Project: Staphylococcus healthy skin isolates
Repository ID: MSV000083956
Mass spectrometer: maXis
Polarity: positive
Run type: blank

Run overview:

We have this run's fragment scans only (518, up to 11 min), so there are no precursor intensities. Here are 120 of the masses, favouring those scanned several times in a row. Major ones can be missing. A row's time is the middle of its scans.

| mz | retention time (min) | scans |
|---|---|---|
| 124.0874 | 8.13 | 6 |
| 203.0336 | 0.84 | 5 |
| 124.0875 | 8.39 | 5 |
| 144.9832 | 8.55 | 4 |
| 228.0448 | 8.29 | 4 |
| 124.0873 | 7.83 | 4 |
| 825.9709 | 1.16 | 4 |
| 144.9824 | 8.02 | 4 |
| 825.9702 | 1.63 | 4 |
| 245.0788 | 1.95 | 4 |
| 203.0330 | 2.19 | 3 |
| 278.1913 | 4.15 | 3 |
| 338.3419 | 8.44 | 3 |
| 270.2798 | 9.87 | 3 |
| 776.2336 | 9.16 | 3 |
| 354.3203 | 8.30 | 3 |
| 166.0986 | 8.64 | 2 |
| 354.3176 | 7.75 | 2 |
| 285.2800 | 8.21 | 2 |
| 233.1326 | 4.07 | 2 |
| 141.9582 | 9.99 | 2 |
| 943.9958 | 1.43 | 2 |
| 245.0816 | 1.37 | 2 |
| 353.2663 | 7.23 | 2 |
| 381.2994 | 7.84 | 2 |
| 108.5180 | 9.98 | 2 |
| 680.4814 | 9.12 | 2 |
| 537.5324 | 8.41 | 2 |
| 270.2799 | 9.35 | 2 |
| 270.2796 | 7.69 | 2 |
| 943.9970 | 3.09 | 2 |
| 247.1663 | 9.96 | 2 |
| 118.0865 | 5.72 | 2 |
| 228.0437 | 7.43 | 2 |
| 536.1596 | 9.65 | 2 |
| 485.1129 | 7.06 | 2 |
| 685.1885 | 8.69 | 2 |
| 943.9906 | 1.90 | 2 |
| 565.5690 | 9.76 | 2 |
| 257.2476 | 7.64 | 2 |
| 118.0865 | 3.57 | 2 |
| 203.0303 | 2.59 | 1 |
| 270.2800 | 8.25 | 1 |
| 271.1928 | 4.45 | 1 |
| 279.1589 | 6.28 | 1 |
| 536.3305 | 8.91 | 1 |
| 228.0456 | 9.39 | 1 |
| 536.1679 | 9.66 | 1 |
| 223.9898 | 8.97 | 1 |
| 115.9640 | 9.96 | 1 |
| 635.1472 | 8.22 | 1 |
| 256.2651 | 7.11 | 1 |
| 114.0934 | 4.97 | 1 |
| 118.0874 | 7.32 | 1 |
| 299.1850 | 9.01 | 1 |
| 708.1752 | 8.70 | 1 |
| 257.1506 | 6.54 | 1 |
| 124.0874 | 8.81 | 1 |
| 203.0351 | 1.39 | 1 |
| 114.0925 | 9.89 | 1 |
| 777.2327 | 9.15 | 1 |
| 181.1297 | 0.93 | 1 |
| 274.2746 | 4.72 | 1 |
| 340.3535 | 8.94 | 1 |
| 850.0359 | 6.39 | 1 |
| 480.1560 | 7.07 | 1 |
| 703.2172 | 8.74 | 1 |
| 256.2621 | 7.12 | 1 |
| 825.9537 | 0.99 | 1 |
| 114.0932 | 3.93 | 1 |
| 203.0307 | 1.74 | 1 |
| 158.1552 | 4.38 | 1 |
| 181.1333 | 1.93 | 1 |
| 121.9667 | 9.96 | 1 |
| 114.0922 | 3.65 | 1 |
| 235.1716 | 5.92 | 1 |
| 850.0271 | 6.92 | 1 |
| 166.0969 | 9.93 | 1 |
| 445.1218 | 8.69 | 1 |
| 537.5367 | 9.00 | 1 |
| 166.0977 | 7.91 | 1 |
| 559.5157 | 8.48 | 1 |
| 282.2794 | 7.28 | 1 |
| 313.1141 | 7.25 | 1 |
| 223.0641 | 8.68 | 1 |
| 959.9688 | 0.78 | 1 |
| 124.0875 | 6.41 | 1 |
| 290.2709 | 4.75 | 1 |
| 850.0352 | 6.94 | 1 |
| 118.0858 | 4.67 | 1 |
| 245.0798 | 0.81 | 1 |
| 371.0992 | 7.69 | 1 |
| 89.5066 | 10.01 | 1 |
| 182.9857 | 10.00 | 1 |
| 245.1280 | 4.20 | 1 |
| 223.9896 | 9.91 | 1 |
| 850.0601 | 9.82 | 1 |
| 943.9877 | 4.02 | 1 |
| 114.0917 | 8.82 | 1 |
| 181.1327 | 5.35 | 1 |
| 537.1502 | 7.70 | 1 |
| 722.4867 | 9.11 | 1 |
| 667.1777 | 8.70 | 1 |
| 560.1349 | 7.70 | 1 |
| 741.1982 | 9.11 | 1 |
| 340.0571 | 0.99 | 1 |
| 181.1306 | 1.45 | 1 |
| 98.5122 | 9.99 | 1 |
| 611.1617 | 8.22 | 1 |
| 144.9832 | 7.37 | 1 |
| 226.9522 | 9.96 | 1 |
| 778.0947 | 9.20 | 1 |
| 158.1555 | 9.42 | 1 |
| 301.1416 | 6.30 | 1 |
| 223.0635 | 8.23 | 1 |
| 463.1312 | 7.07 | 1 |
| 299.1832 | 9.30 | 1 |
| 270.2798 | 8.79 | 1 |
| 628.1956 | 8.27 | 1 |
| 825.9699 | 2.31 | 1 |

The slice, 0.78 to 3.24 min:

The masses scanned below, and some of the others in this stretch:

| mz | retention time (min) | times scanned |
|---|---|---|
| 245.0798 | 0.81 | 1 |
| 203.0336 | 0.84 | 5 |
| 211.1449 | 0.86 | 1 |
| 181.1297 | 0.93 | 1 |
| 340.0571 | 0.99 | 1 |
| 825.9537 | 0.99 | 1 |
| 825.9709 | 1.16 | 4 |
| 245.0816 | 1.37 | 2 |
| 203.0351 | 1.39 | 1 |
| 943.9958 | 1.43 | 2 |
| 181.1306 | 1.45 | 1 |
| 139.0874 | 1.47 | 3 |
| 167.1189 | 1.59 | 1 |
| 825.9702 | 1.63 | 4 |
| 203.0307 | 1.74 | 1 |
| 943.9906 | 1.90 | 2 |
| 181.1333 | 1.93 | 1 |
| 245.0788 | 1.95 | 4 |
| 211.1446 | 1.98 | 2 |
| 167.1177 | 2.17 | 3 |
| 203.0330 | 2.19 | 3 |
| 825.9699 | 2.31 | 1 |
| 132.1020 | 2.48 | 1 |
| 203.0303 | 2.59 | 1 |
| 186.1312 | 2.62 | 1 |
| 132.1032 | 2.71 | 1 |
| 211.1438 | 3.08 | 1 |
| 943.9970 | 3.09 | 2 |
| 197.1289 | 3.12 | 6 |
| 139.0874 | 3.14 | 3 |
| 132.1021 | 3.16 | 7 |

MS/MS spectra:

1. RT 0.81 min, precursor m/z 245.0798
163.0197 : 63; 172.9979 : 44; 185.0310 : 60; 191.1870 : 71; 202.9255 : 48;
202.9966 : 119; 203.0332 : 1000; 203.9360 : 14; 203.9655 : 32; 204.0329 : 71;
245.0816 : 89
Tentative composition C14H13O4+.
Fragment ions: 245.0816 C14H13O4+ precursor; 203.0332 C11H7O4+ (loss of C3H6)

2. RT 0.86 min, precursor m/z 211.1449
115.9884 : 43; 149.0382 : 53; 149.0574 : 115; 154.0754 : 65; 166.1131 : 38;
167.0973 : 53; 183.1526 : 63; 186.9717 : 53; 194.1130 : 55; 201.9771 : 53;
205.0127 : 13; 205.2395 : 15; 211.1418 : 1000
Tentative composition C11H19N2O2+. A better scan would help confirm this.

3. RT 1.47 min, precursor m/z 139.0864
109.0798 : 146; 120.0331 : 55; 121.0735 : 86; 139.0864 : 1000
Ion C7H11N2O+, likely [M+H]+ of C7H10N2O; structure open.

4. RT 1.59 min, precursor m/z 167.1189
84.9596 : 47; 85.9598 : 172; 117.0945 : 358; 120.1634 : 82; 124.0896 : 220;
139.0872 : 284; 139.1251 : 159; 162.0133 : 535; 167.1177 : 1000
Losses from the precursor: CO to 139.1251, C2H4 to 139.0872.

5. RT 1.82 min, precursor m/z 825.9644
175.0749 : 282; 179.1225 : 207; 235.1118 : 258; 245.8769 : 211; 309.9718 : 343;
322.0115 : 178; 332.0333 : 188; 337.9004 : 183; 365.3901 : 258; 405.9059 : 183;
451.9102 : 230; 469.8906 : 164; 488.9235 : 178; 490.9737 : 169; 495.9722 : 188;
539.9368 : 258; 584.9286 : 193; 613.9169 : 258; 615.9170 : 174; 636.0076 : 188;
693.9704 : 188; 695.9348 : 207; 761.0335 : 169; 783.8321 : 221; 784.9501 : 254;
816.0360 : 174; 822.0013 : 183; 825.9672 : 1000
Unknown.

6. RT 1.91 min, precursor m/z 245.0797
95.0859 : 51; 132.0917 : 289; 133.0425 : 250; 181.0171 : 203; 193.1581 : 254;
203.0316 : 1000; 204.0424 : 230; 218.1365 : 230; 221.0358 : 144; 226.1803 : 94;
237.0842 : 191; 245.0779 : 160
Tentative composition C14H13O4+. A better scan would help confirm this.

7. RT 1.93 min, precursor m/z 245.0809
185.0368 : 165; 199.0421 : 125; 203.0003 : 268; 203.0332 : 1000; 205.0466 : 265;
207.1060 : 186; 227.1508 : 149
Tentative composition C14H13O4+.

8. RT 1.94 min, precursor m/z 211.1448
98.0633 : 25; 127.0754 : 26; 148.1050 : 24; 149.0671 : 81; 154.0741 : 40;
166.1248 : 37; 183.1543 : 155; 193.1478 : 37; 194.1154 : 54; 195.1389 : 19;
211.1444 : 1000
Tentative composition C11H19N2O2+.

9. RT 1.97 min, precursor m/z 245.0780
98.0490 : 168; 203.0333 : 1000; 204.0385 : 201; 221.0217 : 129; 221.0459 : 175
Tentative composition C14H13O4+. A better scan would help confirm this.
Fragment ions: 203.0333 C11H7O4+ (loss of C3H6)

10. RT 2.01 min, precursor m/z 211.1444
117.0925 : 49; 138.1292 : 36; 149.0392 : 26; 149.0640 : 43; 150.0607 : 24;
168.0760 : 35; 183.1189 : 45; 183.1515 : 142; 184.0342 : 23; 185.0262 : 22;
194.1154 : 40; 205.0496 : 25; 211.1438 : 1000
Tentative composition C11H19N2O2+. A better scan would help confirm this.

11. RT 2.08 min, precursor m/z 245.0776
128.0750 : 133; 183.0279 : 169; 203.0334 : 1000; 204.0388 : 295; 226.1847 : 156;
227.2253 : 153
Tentative composition C14H13O4+. A better scan would help confirm this.
Fragment ions: 203.0334 C11H7O4+ (loss of C3H6)

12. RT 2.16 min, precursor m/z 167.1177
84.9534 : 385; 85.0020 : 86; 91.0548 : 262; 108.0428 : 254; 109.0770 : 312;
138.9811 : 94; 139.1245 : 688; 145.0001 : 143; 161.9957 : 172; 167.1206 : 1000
By mass alone: 139.1245 C8H15N2+, 109.0770 C6H9N2+.

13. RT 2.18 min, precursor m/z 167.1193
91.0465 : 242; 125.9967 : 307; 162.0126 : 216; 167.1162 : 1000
Tentative composition C9H15N2O+. A better scan would help confirm this.

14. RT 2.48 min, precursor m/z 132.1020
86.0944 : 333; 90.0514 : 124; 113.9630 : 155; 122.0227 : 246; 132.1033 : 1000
Composition C6H14NO2+; not identified further. A better scan would help confirm this.

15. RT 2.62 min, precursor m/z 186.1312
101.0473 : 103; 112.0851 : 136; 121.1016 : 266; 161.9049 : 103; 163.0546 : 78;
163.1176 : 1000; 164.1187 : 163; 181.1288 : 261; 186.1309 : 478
Tentative composition C9H17N2O2+. What was isolated is the M+1 isotope of that ion.

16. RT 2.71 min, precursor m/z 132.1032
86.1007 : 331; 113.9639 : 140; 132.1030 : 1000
Tentative composition C6H14NO2+. A better scan would help confirm this.

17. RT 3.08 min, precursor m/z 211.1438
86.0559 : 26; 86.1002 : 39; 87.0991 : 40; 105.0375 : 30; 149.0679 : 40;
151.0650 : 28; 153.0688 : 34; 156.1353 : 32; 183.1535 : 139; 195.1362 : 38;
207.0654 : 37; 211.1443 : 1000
Tentative composition C11H19N2O2+. A better scan would help confirm this.

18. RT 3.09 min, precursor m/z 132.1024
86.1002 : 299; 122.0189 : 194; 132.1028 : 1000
Composition C6H14NO2+; not identified further. A better scan would help confirm this.

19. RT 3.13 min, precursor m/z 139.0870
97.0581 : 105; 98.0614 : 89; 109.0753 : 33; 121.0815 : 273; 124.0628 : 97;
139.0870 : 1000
Tentative composition C7H11N2O+.

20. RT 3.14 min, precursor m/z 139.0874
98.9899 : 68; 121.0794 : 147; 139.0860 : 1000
Composition C7H11N2O+; not identified further. A better scan would help confirm this.

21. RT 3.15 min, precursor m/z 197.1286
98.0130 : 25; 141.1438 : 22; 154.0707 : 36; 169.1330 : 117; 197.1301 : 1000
Ion C10H17N2O2+, likely [M+H]+ of C10H16N2O2; structure open.
Fragment ions: 197.1301 C10H17N2O2+ precursor; 169.1330 C9H17N2O+ (loss of CO)

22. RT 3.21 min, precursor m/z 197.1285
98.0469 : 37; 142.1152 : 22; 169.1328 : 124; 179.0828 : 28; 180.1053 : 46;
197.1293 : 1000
Ion C10H17N2O2+, likely [M+H]+ of C10H16N2O2; structure open.
Fragment ions: 197.1293 C10H17N2O2+ precursor; 169.1328 C9H17N2O+ (loss of CO)

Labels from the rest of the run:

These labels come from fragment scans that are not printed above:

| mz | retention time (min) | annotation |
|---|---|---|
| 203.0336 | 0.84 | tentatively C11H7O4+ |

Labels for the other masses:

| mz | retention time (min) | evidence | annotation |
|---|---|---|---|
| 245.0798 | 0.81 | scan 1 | tentatively C14H13O4+ |
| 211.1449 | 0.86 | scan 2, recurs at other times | tentatively C11H19N2O2+ (perhaps background, or a peak's tail) |
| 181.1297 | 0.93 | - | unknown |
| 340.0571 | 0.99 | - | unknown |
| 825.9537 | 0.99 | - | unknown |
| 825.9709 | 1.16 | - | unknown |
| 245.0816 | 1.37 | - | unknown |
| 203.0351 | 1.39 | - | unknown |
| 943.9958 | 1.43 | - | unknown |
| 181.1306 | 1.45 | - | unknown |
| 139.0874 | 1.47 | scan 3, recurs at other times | probably C7H10N2O [M+H]+ (perhaps background, or a peak's tail) |
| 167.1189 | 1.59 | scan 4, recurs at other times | unknown (perhaps background, or a peak's tail) |
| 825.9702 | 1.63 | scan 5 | unknown |
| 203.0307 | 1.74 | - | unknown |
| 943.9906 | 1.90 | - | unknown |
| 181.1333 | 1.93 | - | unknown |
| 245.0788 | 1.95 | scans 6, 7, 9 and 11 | tentatively C14H13O4+ |
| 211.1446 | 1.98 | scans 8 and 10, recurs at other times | tentatively C11H19N2O2+ (perhaps background, or a peak's tail) |
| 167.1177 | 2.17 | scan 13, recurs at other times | tentatively C9H15N2O+ (perhaps background, or a peak's tail) |
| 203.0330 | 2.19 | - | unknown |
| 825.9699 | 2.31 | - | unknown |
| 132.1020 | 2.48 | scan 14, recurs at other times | probably C6H14NO2+ (perhaps background, or a peak's tail) |
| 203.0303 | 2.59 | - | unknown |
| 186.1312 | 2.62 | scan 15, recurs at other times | perhaps an isotope peak of C9H17N2O2+ (perhaps background, or a peak's tail) |
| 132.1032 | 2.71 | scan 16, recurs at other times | tentatively C6H14NO2+ (perhaps background, or a peak's tail) |
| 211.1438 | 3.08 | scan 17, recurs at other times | tentatively C11H19N2O2+ (perhaps background, or a peak's tail) |
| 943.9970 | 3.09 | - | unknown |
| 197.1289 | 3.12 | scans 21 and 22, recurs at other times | probably C10H16N2O2 [M+H]+ (perhaps background, or a peak's tail) |
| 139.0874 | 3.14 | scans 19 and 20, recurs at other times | tentatively C7H11N2O+ (perhaps background, or a peak's tail) |
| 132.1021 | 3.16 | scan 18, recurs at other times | probably C6H14NO2+ (perhaps background, or a peak's tail) |